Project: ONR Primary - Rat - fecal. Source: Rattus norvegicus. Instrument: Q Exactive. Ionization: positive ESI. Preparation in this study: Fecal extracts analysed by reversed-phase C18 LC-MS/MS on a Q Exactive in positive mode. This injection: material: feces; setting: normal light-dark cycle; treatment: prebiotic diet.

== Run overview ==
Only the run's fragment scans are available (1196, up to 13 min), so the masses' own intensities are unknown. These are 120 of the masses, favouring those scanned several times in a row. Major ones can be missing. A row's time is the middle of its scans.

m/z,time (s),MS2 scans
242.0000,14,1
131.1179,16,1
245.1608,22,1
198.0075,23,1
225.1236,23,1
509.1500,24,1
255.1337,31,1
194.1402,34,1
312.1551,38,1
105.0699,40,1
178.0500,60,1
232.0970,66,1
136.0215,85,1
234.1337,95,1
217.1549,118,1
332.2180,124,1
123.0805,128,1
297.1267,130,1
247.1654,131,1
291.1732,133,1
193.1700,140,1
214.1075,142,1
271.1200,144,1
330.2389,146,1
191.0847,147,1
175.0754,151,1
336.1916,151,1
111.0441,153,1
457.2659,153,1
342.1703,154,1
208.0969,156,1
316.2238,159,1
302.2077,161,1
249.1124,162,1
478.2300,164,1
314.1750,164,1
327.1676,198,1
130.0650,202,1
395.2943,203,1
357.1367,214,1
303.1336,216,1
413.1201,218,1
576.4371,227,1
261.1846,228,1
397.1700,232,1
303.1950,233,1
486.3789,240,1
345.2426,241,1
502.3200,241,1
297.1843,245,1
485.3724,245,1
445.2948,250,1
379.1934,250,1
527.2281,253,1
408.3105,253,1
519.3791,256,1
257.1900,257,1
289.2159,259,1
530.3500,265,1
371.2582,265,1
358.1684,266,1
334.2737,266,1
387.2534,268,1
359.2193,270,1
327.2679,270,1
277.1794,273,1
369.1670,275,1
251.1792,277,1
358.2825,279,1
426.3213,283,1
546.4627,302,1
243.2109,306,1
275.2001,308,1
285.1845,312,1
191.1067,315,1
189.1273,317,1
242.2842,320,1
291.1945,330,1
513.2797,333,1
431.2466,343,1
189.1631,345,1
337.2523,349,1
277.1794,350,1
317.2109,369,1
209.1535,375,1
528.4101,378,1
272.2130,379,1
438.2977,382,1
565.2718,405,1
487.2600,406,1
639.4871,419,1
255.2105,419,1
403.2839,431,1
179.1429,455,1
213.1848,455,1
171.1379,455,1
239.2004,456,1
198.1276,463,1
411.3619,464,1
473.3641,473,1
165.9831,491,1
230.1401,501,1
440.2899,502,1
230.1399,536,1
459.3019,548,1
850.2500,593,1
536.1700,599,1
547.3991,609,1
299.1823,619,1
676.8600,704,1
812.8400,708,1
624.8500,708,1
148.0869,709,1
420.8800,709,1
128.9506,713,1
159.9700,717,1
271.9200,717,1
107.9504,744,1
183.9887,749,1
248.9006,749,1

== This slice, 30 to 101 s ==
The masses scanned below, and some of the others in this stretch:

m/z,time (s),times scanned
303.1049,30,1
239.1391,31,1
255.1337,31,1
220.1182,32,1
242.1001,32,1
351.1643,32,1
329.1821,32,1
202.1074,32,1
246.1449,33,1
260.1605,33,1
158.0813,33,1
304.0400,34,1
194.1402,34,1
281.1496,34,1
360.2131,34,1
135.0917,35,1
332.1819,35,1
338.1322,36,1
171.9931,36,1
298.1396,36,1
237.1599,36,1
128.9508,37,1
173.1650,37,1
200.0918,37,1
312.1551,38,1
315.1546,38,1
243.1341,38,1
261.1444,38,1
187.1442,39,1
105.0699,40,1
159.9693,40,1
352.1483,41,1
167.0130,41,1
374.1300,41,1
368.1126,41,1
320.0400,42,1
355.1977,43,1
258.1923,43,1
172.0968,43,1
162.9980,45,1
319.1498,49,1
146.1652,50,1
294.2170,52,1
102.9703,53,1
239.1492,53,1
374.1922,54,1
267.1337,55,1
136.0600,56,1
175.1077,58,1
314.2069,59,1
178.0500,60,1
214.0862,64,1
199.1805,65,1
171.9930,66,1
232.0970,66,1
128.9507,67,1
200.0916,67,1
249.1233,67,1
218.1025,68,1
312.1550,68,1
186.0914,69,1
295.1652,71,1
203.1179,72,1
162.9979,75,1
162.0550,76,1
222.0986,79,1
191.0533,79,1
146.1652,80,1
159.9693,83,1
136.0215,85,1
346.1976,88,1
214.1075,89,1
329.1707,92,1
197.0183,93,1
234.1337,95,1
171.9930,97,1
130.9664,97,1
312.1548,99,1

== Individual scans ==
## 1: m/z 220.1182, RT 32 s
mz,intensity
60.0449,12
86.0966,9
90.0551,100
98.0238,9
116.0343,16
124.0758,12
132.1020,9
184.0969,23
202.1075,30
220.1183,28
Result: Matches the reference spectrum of pantothenic acid. Formula C9H17NO5, ion [M+H]+, structure CC(C)(CO)C(O)C(=O)NCCC(=O)O. Class: Organic oxygen compounds > Organooxygen compounds.
Annotated peaks: m/z 220.1183 C9H18NO5+ precursor | m/z 202.1075 C9H16NO4+ (H2O lost) | m/z 184.0969 C9H14NO3+ (2 H2O lost) | m/z 124.0758 C7H10NO+ | m/z 116.0343 C4H6NO3+ from *C(=O)NCCC(=O)O | m/z 98.0238 C4H4NO2+ | m/z 90.0551 C3H8NO2+ (C6H10O3 lost) | m/z 86.0966 C5H12N+ (C4H6O5 lost)

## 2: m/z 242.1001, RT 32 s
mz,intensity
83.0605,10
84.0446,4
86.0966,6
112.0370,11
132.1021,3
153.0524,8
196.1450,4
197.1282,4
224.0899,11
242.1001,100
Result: Comes out with scan 1, and together they fit one molecule, C9H17NO5, as [M+H]+ there and [M+Na]+ here. [M+Na]+ of C9H17NO5, probably pantothenic acid, CC(C)(CO)C(O)C(=O)NCCC(=O)O. (p = 0.88). Likely class: Organooxygen compounds.
Ranked candidates for C9H17NO5 [M+Na]+: pantothenic acid, CC(C)(CO)C(O)C(=O)NCCC(=O)O: 0.88 | not listed: 0.12
Annotated peaks: m/z 242.1001 C9H17NNaO5+ precursor | m/z 224.0899 C9H15NNaO4+ (H2O lost) | m/z 153.0524 C6H10NaO3+ (C3H7NO2 lost) | m/z 132.1021 C6H14NO2+ (C3H3NaO3 lost) | m/z 112.0370 C3H7NNaO2+ (C6H10O3 lost) | m/z 86.0966 C5H12N+ (C4H5NaO5 lost) | m/z 84.0446 C4H6NO+ (C5H11NaO4 lost)

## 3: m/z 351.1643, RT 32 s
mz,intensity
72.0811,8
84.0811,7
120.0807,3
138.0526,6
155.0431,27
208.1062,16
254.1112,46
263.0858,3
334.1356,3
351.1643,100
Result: [M+Na]+ of C14H24N4O5; a weak lead is Asn-Val-Pro, CC(C)C(NC(=O)C(N)CC(N)=O)C(=O)N1CCCC1C(=O)O or something close to it. A better scan would help confirm this. (p = 0.53).
Annotated peaks: m/z 351.1643 C14H24N4NaO5+ precursor | m/z 254.1112 C9H17N3NaO4+ (C5H7NO lost) | m/z 208.1062 C8H15N3NaO2+ (C6H9NO3 lost) | m/z 155.0431 C4H8N2NaO3+ (C10H16N2O2 lost) | m/z 138.0526 C5H9NNaO2+ | m/z 120.0807 C8H10N+ | m/z 84.0811 C5H10N+ | m/z 72.0811 C4H10N+

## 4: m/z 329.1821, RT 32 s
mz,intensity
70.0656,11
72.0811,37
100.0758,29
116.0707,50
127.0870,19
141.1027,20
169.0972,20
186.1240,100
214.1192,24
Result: Appears at about the same time as scan 3, and the two masses fit one molecule, C14H24N4O5, as [M+Na]+ there and [M+H]+ here. [M+H]+ of C14H24N4O5; a weak lead is Asn-Val-Pro, CC(C)C(NC(=O)C(N)CC(N)=O)C(=O)N1CCCC1C(=O)O or something close to it. (p = 0.60). Likely class: Carboxylic acids and derivatives.
Annotated peaks: m/z 214.1192 C9H16N3O3+ (C5H9NO2 lost) | m/z 186.1240 C8H16N3O2+ (C6H9NO3 lost) | m/z 169.0972 C8H13N2O2+ (C6H12N2O3 lost) | m/z 141.1027 C7H13N2O+ (C7H12N2O4 lost) | m/z 127.0870 C6H11N2O+ | m/z 116.0707 C5H10NO2+ | m/z 100.0758 C5H10NO+ | m/z 72.0811 C4H10N+ | m/z 70.0656 C4H8N+

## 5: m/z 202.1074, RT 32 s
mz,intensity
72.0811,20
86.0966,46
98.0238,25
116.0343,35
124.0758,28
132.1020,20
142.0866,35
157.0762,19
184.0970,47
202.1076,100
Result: Appears at about the same time as scan 1, and the two masses fit one molecule, C9H17NO5, as [M+H]+ there and [M+H-H2O]+ here. So this ion is probably C9H16NO4+.
Annotated peaks: m/z 202.1076 C9H16NO4+ precursor | m/z 184.0970 C9H14NO3+ (H2O lost) | m/z 142.0866 C7H12NO2+ (C2H4O2 lost) | m/z 132.1020 C6H14NO2+ (C3H2O2 lost) | m/z 124.0758 C7H10NO+ (C2H6O3 lost) | m/z 116.0343 C4H6NO3+ (C5H10O lost) | m/z 98.0238 C4H4NO2+ (C5H12O2 lost) | m/z 86.0966 C5H12N+ (C4H4O4 lost) | m/z 72.0811 C4H10N+ (C5H6O4 lost)

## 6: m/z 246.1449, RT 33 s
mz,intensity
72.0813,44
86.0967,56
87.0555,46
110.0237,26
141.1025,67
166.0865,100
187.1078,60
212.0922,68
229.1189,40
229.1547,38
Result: Likely formula C10H19N3O4 ([M+H]+, ion C10H20N3O4+). (p = 0.98). Likely class: Carboxylic acids and derivatives.
Ranked candidates for C10H19N3O4 [M+H]+: Asparaginyl-Isoleucine, CCC(C)C(NC(=O)C(N)CC(N)=O)C(=O)O: 0.11 | Asn-Leu, CC(C)CC(NC(=O)C(N)CC(N)=O)C(=O)O: 0.05 | not listed: 0.84
Annotated peaks: m/z 229.1189 C10H17N2O4+ (NH3 lost) | m/z 187.1078 C8H15N2O3+ (C2H5NO lost) | m/z 166.0865 C9H12NO2+ | m/z 141.1025 C7H13N2O+ (C3H7NO3 lost) | m/z 110.0237 C5H4NO2+ | m/z 87.0555 C3H7N2O+ (C7H13NO3 lost) | m/z 86.0967 C5H12N+ (C5H8N2O4 lost) | m/z 72.0813 C4H10N+ (C6H10N2O4 lost)

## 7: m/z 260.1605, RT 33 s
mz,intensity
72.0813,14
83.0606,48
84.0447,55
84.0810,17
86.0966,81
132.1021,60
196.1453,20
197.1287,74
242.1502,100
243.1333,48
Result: Likely formula C11H21N3O4 ([M+H]+, ion C11H22N3O4+). (p = 0.97). Likely class: Carboxylic acids and derivatives.
Ranked candidates for C11H21N3O4 [M+H]+: Gln-Ile, CCC(C)C(NC(=O)C(N)CCC(N)=O)C(=O)O: 0.10 | Gln-Leu, CC(C)CC(NC(=O)C(N)CCC(N)=O)C(=O)O: 0.06 | not listed: 0.84
Annotated peaks: m/z 243.1333 C11H19N2O4+ (NH3 lost) | m/z 242.1502 C11H20N3O3+ (H2O lost) | m/z 197.1287 C10H17N2O2+ (CH5NO2 lost) | m/z 196.1453 C10H18N3O+ (CH2O2 + H2O lost) | m/z 132.1021 C6H14NO2+ (C5H8N2O2 lost) | m/z 86.0966 C5H12N+ (C6H10N2O4 lost) | m/z 84.0810 C5H10N+ (C6H12N2O4 lost) | m/z 84.0447 C4H6NO+ (C7H16N2O3 lost) | m/z 83.0606 C4H7N2+ (C7H15NO4 lost) | m/z 72.0813 C4H10N+ (C7H12N2O4 lost)

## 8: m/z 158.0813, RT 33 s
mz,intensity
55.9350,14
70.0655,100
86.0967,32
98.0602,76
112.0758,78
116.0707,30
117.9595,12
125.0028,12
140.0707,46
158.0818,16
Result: Likely formula C7H11NO3 ([M+H]+, ion C7H12NO3+). A better scan would help confirm this. (p = 0.88).
Ranked candidates for C7H11NO3 [M+H]+: N-acetylproline, CC(=O)N1CCCC1C(=O)O: 0.06 | 2-oxo-1-pyrrolidinepropionate, O=C(O)CCN1CCCC1=O: 0.04 | not listed: 0.90
Annotated peaks: m/z 158.0818 C7H12NO3+ precursor | m/z 140.0707 C7H10NO2+ (H2O lost) | m/z 116.0707 C5H10NO2+ (C2H2O lost) | m/z 112.0758 C6H10NO+ (CH2O2 lost) | m/z 98.0602 C5H8NO+ (C2H4O2 lost) | m/z 86.0967 C5H12N+ (C2O3 lost) | m/z 70.0655 C4H8N+ (C3H4O3 lost)

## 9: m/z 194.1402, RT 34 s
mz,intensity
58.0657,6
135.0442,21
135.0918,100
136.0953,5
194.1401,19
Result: Likely formula C9H15N5 ([M+H]+, ion C9H16N5+). (p = 0.92).
Annotated peaks: m/z 194.1401 C9H16N5+ precursor | m/z 135.0918 C8H11N2+ (CH5N3 lost) | m/z 58.0657 C3H8N+ (C6H8N4 lost)

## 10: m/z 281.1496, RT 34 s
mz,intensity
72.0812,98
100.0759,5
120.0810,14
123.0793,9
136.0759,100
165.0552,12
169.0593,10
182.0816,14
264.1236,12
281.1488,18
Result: [M+H]+ of C14H20N2O4. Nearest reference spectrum Val-Tyr, CC(C)C(N)C(=O)NC(Cc1ccc(O)cc1)C(=O)O; the fit is partial, so an isomer is as likely. Alternative with the same formula: Tyrosyl-Valine (CC(C)C(NC(=O)C(N)Cc1ccc(O)cc1)C(=O)O). Belongs to Carboxylic acids and derivatives.
Annotated peaks: m/z 281.1488 C14H21N2O4+ precursor | m/z 182.0816 C9H12NO3+ (C5H9NO lost) | m/z 165.0552 C9H9O3+ (C5H12N2O lost) | m/z 136.0759 C8H10NO+ (C6H11NO3 lost) | m/z 72.0812 C4H10N+

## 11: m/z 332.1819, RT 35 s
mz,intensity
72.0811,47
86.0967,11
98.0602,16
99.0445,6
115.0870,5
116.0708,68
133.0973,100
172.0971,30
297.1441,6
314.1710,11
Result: Likely formula C14H25N3O6 ([M+H]+, ion C14H26N3O6+). (p = 0.96).
Annotated peaks: m/z 314.1710 C14H24N3O5+ (H2O lost) | m/z 297.1441 C14H21N2O5+ (H2O + NH3 lost) | m/z 172.0971 C8H14NO3+ (C6H12N2O3 lost) | m/z 133.0973 C5H13N2O2+ (C9H13NO4 lost) | m/z 116.0708 C5H10NO2+ | m/z 115.0870 C5H11N2O+ | m/z 99.0445 C5H7O2+ | m/z 98.0602 C5H8NO+ | m/z 86.0967 C5H12N+ | m/z 72.0811 C4H10N+

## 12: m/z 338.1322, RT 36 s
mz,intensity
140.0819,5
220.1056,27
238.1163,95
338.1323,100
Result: Likely formula C13H21N3O6 ([M+Na]+, ion C13H21N3NaO6+). (p = 0.70).
Annotated peaks: m/z 338.1323 C13H21N3NaO6+ precursor | m/z 238.1163 C9H17N3NaO3+ (C4H4O3 lost) | m/z 220.1056 C9H15N3NaO2+ (C4H6O4 lost) | m/z 140.0819 C6H10N3O+ (C7H11NaO5 lost)

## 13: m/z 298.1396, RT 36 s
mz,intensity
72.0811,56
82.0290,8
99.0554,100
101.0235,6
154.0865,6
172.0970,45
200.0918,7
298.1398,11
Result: Likely formula C13H19N3O5 ([M+H]+, ion C13H20N3O5+). (p = 0.96). Likely class: Carboxylic acids and derivatives.
Ranked candidates for C13H19N3O5 [M+H]+: Cc1cc(NC(=O)C(NC(=O)CCC(=O)O)C(C)C)on1 (in silico): 0.19 | not listed: 0.81
Annotated peaks: m/z 298.1398 C13H20N3O5+ precursor | m/z 200.0918 C9H14NO4+ (C4H6N2O lost) | m/z 172.0970 C8H14NO3+ (C5H6N2O2 lost) | m/z 154.0865 C8H12NO2+ (C5H8N2O3 lost) | m/z 101.0235 C4H5O3+ (C9H15N3O2 lost) | m/z 99.0554 C4H7N2O+ (C9H13NO4 lost) | m/z 82.0290 C4H4NO+ | m/z 72.0811 C4H10N+

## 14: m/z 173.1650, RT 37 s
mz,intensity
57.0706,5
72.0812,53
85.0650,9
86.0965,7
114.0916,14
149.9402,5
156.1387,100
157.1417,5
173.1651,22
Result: Likely formula C9H20N2O ([M+H]+, ion C9H21N2O+). (p = 0.98). Likely class: Carboximidic acids and derivatives.
Annotated peaks: m/z 173.1651 C9H21N2O+ precursor | m/z 156.1387 C9H18NO+ (NH3 lost) | m/z 114.0916 C6H12NO+ (C3H9N lost) | m/z 86.0965 C5H12N+ (C4H9NO lost) | m/z 85.0650 C5H9O+ (C4H12N2 lost) | m/z 72.0812 C4H10N+ (C5H11NO lost) | m/z 57.0706 C4H9+ (C5H12N2O lost)

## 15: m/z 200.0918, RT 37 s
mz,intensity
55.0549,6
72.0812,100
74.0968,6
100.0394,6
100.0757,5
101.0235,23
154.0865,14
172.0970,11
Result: Ion formula C9H14NO4+; adduct and structure open. (p = 1.00). Likely class: Carboxylic acids and derivatives.
Annotated peaks: m/z 172.0970 C8H14NO3+ (CO lost) | m/z 154.0865 C8H12NO2+ (CH2O2 lost) | m/z 101.0235 C4H5O3+ (C5H9NO lost) | m/z 100.0757 C5H10NO+ (C4H4O3 lost) | m/z 100.0394 C4H6NO2+ (C5H8O2 lost) | m/z 72.0812 C4H10N+ (C5H4O4 lost) | m/z 55.0549 C4H7+ (C5H7NO4 lost)

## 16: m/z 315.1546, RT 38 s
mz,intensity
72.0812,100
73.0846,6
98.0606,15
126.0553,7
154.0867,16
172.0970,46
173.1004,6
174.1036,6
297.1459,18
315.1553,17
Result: Elutes with scan 11, and the two masses fit one molecule, C14H25N3O6, as [M+H]+ there and [M+H-NH3]+ here. That would make the ion C14H23N2O6+.
Annotated peaks: m/z 315.1553 C14H23N2O6+ precursor | m/z 297.1459 C14H21N2O5+ (H2O lost) | m/z 172.0970 C8H14NO3+ (C6H9NO3 lost) | m/z 154.0867 C8H12NO2+ (C6H11NO4 lost) | m/z 126.0553 C6H8NO2+ (C8H15NO4 lost) | m/z 98.0606 C5H8NO+ | m/z 72.0812 C4H10N+

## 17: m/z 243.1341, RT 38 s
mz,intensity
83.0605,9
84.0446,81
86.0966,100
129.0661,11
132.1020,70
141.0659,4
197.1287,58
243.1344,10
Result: Comes out with scan 7, and the two masses fit one molecule, C11H21N3O4, as [M+H]+ there and [M+H-NH3]+ here. So this ion is probably C11H19N2O4+.
Annotated peaks: m/z 243.1344 C11H19N2O4+ precursor | m/z 197.1287 C10H17N2O2+ (CH2O2 lost) | m/z 132.1020 C6H14NO2+ (C5H5NO2 lost) | m/z 129.0661 C5H9N2O2+ (C6H10O2 lost) | m/z 86.0966 C5H12N+ (C6H7NO4 lost) | m/z 84.0446 C4H6NO+ (C7H13NO3 lost)

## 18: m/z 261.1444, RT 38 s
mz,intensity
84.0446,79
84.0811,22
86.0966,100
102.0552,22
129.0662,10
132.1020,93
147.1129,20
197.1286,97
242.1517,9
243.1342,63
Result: Likely formula C11H20N2O5 ([M+H]+, ion C11H21N2O5+). (p = 0.98). Likely class: Carboxylic acids and derivatives.
Ranked candidates for C11H20N2O5 [M+H]+: Glu-Leu, CC(C)CC(NC(=O)C(N)CCC(=O)O)C(=O)O: 0.19 | glutamylisoleucine, CCC(C)C(NC(=O)C(N)CCC(=O)O)C(=O)O: 0.10 | not listed: 0.71
Annotated peaks: m/z 243.1342 C11H19N2O4+ (H2O lost) | m/z 197.1286 C10H17N2O2+ (CH2O2 + H2O lost) | m/z 147.1129 C6H15N2O2+ (C5H6O3 lost) | m/z 132.1020 C6H14NO2+ (C5H7NO3 lost) | m/z 129.0662 C5H9N2O2+ (C6H12O3 lost) | m/z 102.0552 C4H8NO2+ (C7H13NO3 lost) | m/z 86.0966 C5H12N+ (C6H9NO5 lost) | m/z 84.0811 C5H10N+ (C6H11NO5 lost) | m/z 84.0446 C4H6NO+ (C7H15NO4 lost)

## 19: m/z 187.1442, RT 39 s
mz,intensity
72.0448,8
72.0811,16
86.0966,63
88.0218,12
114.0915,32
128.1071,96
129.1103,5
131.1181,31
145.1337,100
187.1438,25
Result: Neutral formula C9H18N2O2 ([M+H]+); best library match N-(5-acetamidopentyl)acetamide, SMILES CC(=O)NCCCCCNC(C)=O. Compound class: Organic acids and derivatives > Carboxylic acids and derivatives.
Annotated peaks: m/z 187.1438 C9H19N2O2+ precursor | m/z 145.1337 C7H17N2O+ (C2H2O lost) | m/z 131.1181 C6H15N2O+ (C3H4O lost) | m/z 128.1071 C7H14NO+ from *CCCCCNC(C)=O | m/z 114.0915 C6H12NO+ from *CCCCNC(C)=O | m/z 86.0966 C5H12N+ (C4H7NO2 lost) | m/z 72.0811 C4H10N+ (C5H9NO2 lost) | m/z 72.0448 C3H6NO+ (C6H13NO lost)

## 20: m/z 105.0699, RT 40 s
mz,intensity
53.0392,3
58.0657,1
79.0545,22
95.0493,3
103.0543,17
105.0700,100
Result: Ion formula C8H9+; adduct and structure open. (p = 1.00).
Annotated peaks: m/z 105.0700 C8H9+ precursor | m/z 79.0545 C6H7+ (C2H2 lost) | m/z 53.0392 C4H5+ (C4H4 lost)

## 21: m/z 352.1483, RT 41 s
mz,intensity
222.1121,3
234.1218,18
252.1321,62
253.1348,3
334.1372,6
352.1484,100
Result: Best ion formula, uncertain: C14H23N3NaO6+. This ion alone may not settle the call. (p = 0.63).
Annotated peaks: m/z 352.1484 C14H23N3NaO6+ precursor | m/z 334.1372 C14H21N3NaO5+ (H2O lost) | m/z 252.1321 C10H19N3NaO3+ (C4H4O3 lost) | m/z 234.1218 C10H17N3NaO2+ (C4H6O4 lost) | m/z 222.1121 C12H16NO3+ (C2H7N2NaO3 lost)

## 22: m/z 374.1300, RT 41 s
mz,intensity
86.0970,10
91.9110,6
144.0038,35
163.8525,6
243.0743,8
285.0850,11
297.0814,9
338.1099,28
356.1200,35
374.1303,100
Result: Precursor loses H2O to 356.1200, 2 H2O to 338.1099. Fragments with one fitting formula: 86.0970 C5H12N+.

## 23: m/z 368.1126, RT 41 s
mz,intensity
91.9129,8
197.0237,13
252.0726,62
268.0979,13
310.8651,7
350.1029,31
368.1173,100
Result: Precursor loses H2O to 350.1029. Formula candidates: C12H22N3O8S+, score 0.47.

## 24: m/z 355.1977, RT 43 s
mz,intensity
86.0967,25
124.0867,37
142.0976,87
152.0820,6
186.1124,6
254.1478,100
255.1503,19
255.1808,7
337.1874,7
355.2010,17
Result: Fragments with one fitting formula: 152.0820 C7H10N3O+, 142.0976 C6H12N3O+, 124.0867 C6H10N3+, 86.0967 C5H12N+.

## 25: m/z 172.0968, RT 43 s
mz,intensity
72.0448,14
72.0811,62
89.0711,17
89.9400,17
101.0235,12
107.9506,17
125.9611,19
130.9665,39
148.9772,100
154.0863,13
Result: Best ion formula, uncertain: C8H14NO3+. Possibly formed in the source. Much of the strong signal is not assigned to this ion.

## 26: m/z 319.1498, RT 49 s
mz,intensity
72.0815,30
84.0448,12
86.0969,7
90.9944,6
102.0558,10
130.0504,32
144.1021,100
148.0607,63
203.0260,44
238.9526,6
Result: Likely formula C13H22N2O7 ([M+H]+, ion C13H23N2O7+). (p = 0.97). Likely class: Carboxylic acids and derivatives.
Ranked candidates for C13H22N2O7 [M+H]+: CC(O)C(=O)NC(C(=O)NC(CCC(=O)O)C(=O)O)C(C)C (in silico): 0.15 | not listed: 0.85
Annotated peaks: m/z 148.0607 C5H10NO4+ (C8H13NO3 lost) | m/z 144.1021 C7H14NO2+ (C6H9NO5 lost) | m/z 130.0504 C5H8NO3+ (C8H15NO4 lost) | m/z 102.0558 C4H8NO2+ | m/z 86.0969 C5H12N+ | m/z 84.0448 C4H6NO+ | m/z 72.0815 C4H10N+

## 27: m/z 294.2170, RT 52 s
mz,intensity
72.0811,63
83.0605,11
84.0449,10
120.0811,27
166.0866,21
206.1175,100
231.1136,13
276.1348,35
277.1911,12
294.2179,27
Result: Likely formula C16H27N3O2 ([M+H]+, ion C16H28N3O2+). (p = 0.91).
Ranked candidates for C16H27N3O2 [M+H]+: NCCCCNCCCNC(=O)CCc1ccc(O)cc1 (in silico): 0.19 | NCCCNCCCCNC(=O)CCc1ccc(O)cc1 (in silico): 0.05 | not listed: 0.76
Annotated peaks: m/z 294.2179 C16H28N3O2+ precursor | m/z 277.1911 C16H25N2O2+ (NH3 lost) | m/z 206.1175 C12H16NO2+ (C4H12N2 lost) | m/z 166.0866 C9H12NO2+ (C7H16N2 lost) | m/z 120.0811 C8H10N+ (C8H18N2O2 lost) | m/z 84.0449 C4H6NO+ | m/z 83.0605 C4H7N2+ | m/z 72.0811 C4H10N+

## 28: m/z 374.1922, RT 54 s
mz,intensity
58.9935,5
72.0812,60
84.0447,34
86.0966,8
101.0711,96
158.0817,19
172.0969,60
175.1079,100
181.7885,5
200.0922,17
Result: Best ion formula, uncertain: C16H28N3O7+. (p = 0.70).
Ranked candidates for C16H27N3O7 [M+H]+: CC(C)C(NC(=O)CCC(=O)O)C(=O)NC(C(=O)NCC(=O)O)C(C)C (in silico): 0.11 | CCCC(NC(=O)C(NC(=O)CCC(=O)O)C(C)C)C(=O)NCC(=O)O (in silico): 0.03 | not listed: 0.86
Annotated peaks: m/z 200.0922 C9H14NO4+ (C7H14N2O3 lost) | m/z 175.1079 C7H15N2O3+ (C9H13NO4 lost) | m/z 172.0969 C8H14NO3+ | m/z 158.0817 C7H12NO3+ | m/z 101.0711 C4H9N2O+ | m/z 86.0966 C5H12N+ | m/z 84.0447 C4H6NO+ | m/z 72.0812 C4H10N+

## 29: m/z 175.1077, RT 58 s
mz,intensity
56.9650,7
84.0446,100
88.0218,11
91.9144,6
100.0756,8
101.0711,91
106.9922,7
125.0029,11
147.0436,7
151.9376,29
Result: Likely formula C7H14N2O3 ([M+H]+, ion C7H15N2O3+). (p = 0.97).
Ranked candidates for C7H14N2O3 [M+H]+: Theanine, CCNC(=O)CCC(N)C(=O)O: 0.47 | not listed: 0.53
Annotated peaks: m/z 101.0711 C4H9N2O+ (C3H6O2 lost) | m/z 100.0756 C5H10NO+ (C2H5NO2 lost) | m/z 84.0446 C4H6NO+ (C3H9NO2 lost)

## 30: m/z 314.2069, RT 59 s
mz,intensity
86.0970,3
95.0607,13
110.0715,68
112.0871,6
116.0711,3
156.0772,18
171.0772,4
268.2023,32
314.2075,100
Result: Ion formula C15H28N3O4+; adduct and structure open. (p = 0.99).
Annotated peaks: m/z 314.2075 C15H28N3O4+ precursor | m/z 268.2023 C14H26N3O2+ (CH2O2 lost) | m/z 171.0772 C7H11N2O3+ (C8H17NO lost) | m/z 156.0772 C6H10N3O2+ (C9H18O2 lost) | m/z 116.0711 C5H10NO2+ (C10H18N2O2 lost) | m/z 112.0871 C5H10N3+ | m/z 110.0715 C5H8N3+ | m/z 95.0607 C5H7N2+ | m/z 86.0970 C5H12N+

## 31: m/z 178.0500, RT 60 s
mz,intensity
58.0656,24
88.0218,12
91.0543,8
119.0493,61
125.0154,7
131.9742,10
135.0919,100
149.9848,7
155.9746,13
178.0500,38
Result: Best ion formula, uncertain: C9H8NO3+. Possibly formed in the source.

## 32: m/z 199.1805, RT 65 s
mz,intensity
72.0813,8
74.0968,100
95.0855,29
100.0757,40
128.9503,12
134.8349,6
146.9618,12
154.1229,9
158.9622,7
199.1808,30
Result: Likely formula C11H22N2O ([M+H]+, ion C11H23N2O+). (p = 0.94). Likely class: Organic carbonic acids and derivatives.
Ranked candidates for C11H22N2O [M+H]+: 3-cyclohexyl-1,1-diethylurea, CCN(CC)C(=O)NC1CCCCC1: 0.17 | not listed: 0.83
Annotated peaks: m/z 199.1808 C11H23N2O+ precursor | m/z 154.1229 C9H16NO+ (C2H7N lost) | m/z 100.0757 C5H10NO+ (C6H13N lost) | m/z 95.0855 C7H11+ (C4H12N2O lost) | m/z 74.0968 C4H12N+ (C7H11NO lost) | m/z 72.0813 C4H10N+ (C7H13NO lost)

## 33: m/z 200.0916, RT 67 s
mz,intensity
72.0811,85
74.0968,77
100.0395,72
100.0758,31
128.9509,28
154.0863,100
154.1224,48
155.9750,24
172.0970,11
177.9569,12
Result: Ion formula C9H14NO4+; adduct and structure open. (p = 1.00). Likely class: Carboxylic acids and derivatives.
Ranked candidates: 2-(3-carboxypropanoylamino)-3-methylbutanoic acid, CC(C)C(NC(=O)CCC(=O)O)C(=O)O as [M+H-H2O]+: 0.41 | 2-(2,5-dihydroxypyrrol-1-yl)-3-methylbutanoic acid, CC(C)C(C(=O)O)n1c(O)ccc1O as [M+H]+: 0.03 | not listed: 0.56
Annotated peaks: m/z 172.0970 C8H14NO3+ (CO lost) | m/z 154.0863 C8H12NO2+ (CH2O2 lost) | m/z 100.0758 C5H10NO+ (C4H4O3 lost) | m/z 100.0395 C4H6NO2+ (C5H8O2 lost) | m/z 72.0811 C4H10N+ (C5H4O4 lost)

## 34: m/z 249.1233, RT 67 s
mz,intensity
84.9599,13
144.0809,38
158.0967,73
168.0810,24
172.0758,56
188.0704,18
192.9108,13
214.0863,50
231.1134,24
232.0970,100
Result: Likely formula C13H16N2O3 ([M+H]+, ion C13H17N2O3+). (p = 0.80).
Ranked candidates for C13H16N2O3 [M+H]+: 2-amino-3-[2-(2-hydroxyethyl)-1H-indol-3-yl]propanoic acid, NC(Cc1c(CCO)[nH]c2ccccc12)C(=O)O: 0.19 | NC(CC12OCCC1Nc1ccccc12)C(=O)O: 0.03 | NC(CC12CCOC1Nc1ccccc12)C(=O)O: 0.03 | not listed: 0.75
Annotated peaks: m/z 232.0970 C13H14NO3+ (NH3 lost) | m/z 231.1134 C13H15N2O2+ (H2O lost) | m/z 214.0863 C13H12NO2+ (H2O + NH3 lost) | m/z 188.0704 C11H10NO2+ (C2H7NO lost) | m/z 172.0758 C11H10NO+ (C2H7NO2 lost) | m/z 168.0810 C12H10N+ | m/z 158.0967 C11H12N+ (C2H5NO3 lost) | m/z 144.0809 C10H10N+ (C3H7NO3 lost)

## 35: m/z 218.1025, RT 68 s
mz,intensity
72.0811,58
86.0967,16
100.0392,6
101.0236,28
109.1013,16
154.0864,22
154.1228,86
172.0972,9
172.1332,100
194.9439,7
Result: Ion formula C9H16NO5+; adduct and structure open.

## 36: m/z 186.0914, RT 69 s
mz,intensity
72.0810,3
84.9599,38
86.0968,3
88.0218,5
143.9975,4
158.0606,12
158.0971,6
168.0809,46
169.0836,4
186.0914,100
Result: Ion formula C12H12NO+; adduct and structure open. (p = 0.99).
Annotated peaks: m/z 186.0914 C12H12NO+ precursor | m/z 168.0809 C12H10N+ (H2O lost) | m/z 158.0971 C11H12N+ (CO lost) | m/z 158.0606 C10H8NO+ (C2H4 lost)

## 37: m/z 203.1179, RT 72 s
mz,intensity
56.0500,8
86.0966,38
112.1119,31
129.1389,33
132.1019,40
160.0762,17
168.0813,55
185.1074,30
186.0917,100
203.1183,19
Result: Ion formula C12H15N2O+; adduct and structure open. (p = 0.99).
Annotated peaks: m/z 203.1183 C12H15N2O+ precursor | m/z 186.0917 C12H12NO+ (NH3 lost) | m/z 185.1074 C12H13N2+ (H2O lost) | m/z 168.0813 C12H10N+ (H2O + NH3 lost) | m/z 160.0762 C10H10NO+ (C2H5N lost) | m/z 56.0500 C3H6N+ (C9H9NO lost)

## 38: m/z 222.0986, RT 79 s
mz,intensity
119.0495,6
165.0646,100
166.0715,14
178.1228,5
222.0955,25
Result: Likely formula C9H11N5O2 ([M+H]+, ion C9H12N5O2+). (p = 0.94). Likely class: Pteridines and derivatives.
Annotated peaks: m/z 165.0646 C6H7N5O+•

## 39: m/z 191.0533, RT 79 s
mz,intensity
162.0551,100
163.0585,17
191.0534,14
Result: Likely formula C10H7NO3 ([M+H]+, ion C10H8NO3+). The selected precursor is its M+1 isotope peak. (p = 0.93)

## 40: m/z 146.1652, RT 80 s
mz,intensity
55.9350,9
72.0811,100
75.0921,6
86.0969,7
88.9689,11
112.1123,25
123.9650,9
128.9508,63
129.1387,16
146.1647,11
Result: C7H19N3, seen as [M+H]+; assigned to spermidine, NCCCCNCCCN. (p = 0.90). Likely class: Organonitrogen compounds.
Ranked candidates for C7H19N3 [M+H]+: spermidine, NCCCCNCCCN: 0.90 | not listed: 0.10
Annotated peaks: m/z 146.1647 C7H20N3+ precursor | m/z 129.1387 C7H17N2+ (NH3 lost) | m/z 86.0969 C5H12N+ (C2H8N2 lost) | m/z 75.0921 C3H11N2+ (C4H9N lost) | m/z 72.0811 C4H10N+ from *CCCCN

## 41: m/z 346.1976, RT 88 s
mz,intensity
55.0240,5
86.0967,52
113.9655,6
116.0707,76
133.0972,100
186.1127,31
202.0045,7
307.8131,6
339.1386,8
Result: Best ion formula, uncertain: C15H28N3O6+. (p = 0.65).
Annotated peaks: m/z 186.1127 C9H16NO3+ (C6H12N2O3 lost) | m/z 133.0972 C5H13N2O2+ | m/z 116.0707 C5H10NO2+ | m/z 86.0967 C5H12N+

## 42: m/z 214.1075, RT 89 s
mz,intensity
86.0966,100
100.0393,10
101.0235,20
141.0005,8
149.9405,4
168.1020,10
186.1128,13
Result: Ion formula C10H16NO4+; adduct and structure open. (p = 1.00). Likely class: Carboxylic acids and derivatives.
Annotated peaks: m/z 186.1128 C9H16NO3+ (CO lost) | m/z 168.1020 C9H14NO2+ (CH2O2 lost) | m/z 101.0235 C4H5O3+ (C6H11NO lost) | m/z 100.0393 C4H6NO2+ (C6H10O2 lost) | m/z 86.0966 C5H12N+ (C5H4O4 lost)

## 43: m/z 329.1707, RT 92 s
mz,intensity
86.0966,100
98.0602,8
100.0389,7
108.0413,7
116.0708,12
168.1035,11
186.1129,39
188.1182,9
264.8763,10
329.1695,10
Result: Best ion formula, uncertain: C15H25N2O6+. (p = 0.71).
Ranked candidates for C15H24N2O6 [M+H]+: CCC(C)C(NC(=O)CCC(=O)O)C(=O)N1CCCC1C(=O)O (in silico): 0.11 | not listed: 0.89
Annotated peaks: m/z 329.1695 C15H25N2O6+ precursor | m/z 186.1129 C9H16NO3+ (C6H9NO3 lost) | m/z 116.0708 C5H10NO2+ | m/z 100.0389 C4H6NO2+ | m/z 98.0602 C5H8NO+ | m/z 86.0966 C5H12N+

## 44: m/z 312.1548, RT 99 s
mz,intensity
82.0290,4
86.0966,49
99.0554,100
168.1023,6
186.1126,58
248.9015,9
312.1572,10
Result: Formula candidates: C14H22N3O5+, score 0.61. Top candidate: [M+H]+ of C14H21N3O5. Under C14H22N3O5+: peaks explained: 186.1126 C9H16NO3+, 168.1023 C9H14NO2+, 99.0554 C4H7N2O+, 86.0966 C5H12N+, 82.0290 C4H4NO+.

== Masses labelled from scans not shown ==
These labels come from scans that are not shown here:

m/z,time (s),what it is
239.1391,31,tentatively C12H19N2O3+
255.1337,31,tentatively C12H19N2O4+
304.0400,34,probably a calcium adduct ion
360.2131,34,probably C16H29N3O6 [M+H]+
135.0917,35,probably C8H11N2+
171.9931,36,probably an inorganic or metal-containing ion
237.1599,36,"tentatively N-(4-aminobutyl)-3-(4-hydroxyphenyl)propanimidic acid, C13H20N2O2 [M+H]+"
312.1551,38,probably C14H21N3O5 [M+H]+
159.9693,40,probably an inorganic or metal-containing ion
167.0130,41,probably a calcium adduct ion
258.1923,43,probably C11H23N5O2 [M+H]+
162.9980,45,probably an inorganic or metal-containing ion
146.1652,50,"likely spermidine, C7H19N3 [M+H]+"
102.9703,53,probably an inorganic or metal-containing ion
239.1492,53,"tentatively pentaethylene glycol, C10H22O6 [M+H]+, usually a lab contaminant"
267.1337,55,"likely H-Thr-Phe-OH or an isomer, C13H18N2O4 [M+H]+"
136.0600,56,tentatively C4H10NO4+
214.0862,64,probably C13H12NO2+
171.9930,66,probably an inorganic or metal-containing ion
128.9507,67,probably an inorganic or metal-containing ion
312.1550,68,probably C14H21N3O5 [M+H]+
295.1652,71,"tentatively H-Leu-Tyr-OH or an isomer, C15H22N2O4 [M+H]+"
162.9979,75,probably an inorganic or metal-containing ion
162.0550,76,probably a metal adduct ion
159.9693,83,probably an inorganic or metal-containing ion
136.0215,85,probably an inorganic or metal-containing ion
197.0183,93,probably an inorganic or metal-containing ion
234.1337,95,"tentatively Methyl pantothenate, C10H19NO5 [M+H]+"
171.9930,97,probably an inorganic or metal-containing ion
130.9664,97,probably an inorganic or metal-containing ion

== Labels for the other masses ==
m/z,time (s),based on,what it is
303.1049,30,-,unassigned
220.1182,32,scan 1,"putatively pantothenic acid, C9H17NO5 [M+H]+"
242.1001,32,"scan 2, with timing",probably [M+Na]+ of the molecule that gives 220.1182 (putatively pantothenic acid)
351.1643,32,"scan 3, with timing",probably [M+Na]+ of the molecule that gives 329.1821 (tentatively Asn-Val-Pro or an isomer)
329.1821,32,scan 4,"tentatively Asn-Val-Pro or an isomer, C14H24N4O5 [M+H]+"
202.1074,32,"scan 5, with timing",probably [M+H-H2O]+ of the molecule that gives 220.1182 (putatively pantothenic acid)
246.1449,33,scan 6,probably C10H19N3O4 [M+H]+
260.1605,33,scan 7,probably C11H21N3O4 [M+H]+
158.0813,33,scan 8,probably C7H11NO3 [M+H]+
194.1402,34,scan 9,probably C9H15N5 [M+H]+
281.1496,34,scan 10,"tentatively Val-Tyr or an isomer, C14H20N2O4 [M+H]+"
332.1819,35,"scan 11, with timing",probably [M+NH4]+ of the molecule that gives 315.1546 (C14H22N2O6)
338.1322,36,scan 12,probably C13H21N3O6 [M+Na]+
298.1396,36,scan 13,probably C13H19N3O5 [M+H]+
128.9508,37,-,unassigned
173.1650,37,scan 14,probably C9H20N2O [M+H]+
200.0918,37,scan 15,C9H14NO4+
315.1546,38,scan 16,probably C14H22N2O6 [M+H]+
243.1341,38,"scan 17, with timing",probably [M+H-NH3]+ of the molecule that gives 260.1605 (C11H21N3O4)
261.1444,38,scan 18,probably C11H20N2O5 [M+H]+
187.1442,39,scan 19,"putatively N-(5-acetamidopentyl)acetamide, C9H18N2O2 [M+H]+"
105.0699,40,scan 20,C8H9+
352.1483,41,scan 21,tentatively C14H23N3NaO6+
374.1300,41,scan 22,unassigned
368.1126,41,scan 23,unassigned
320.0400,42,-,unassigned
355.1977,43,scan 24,unassigned
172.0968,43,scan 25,tentatively C8H14NO3+ (the spectrum may be mixed)
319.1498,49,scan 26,probably C13H22N2O7 [M+H]+
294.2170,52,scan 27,probably C16H27N3O2 [M+H]+
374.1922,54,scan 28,tentatively C16H28N3O7+
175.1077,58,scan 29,probably C7H14N2O3 [M+H]+
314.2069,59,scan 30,C15H28N3O4+
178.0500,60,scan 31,tentatively C9H8NO3+
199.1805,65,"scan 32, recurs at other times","probably C11H22N2O [M+H]+ (perhaps background, or a peak's tail)"
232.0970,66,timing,probably [M+H-NH3]+ of the molecule that gives 249.1233 (C13H16N2O3)
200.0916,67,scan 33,C9H14NO4+
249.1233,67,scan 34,probably C13H16N2O3 [M+H]+
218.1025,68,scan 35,probably C9H16NO5+
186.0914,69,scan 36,C12H12NO+
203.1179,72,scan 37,C12H15N2O+
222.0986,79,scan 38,probably C9H11N5O2 [M+H]+
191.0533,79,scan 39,perhaps an isotope peak of C10H8NO3+
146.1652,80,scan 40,"spermidine, C7H19N3 [M+H]+"
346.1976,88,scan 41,tentatively C15H28N3O6+
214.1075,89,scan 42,C10H16NO4+
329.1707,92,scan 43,tentatively C15H25N2O6+
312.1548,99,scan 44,unassigned

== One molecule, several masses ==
- At 32 s, 3 masses probably come from one molecule, putatively pantothenic acid (C9H17NO5): 220.1182 [M+H]+, 242.1001 [M+Na]+ and 202.1074 [M+H-H2O]+.
- At 32 s, 2 masses probably come from one molecule, tentatively Asn-Val-Pro or an isomer (C14H24N4O5): 329.1821 [M+H]+ and 351.1643 [M+Na]+.
- At 33 s, 2 masses probably come from one molecule, C11H21N3O4: 260.1605 [M+H]+ and 243.1341 [M+H-NH3]+.
- At 38 s, 2 masses probably come from one molecule, C14H22N2O6: 315.1546 [M+H]+ and 332.1819 [M+NH4]+.
- At 67 s, 2 masses probably come from one molecule, C13H16N2O3: 249.1233 [M+H]+ and 232.0970 [M+H-NH3]+.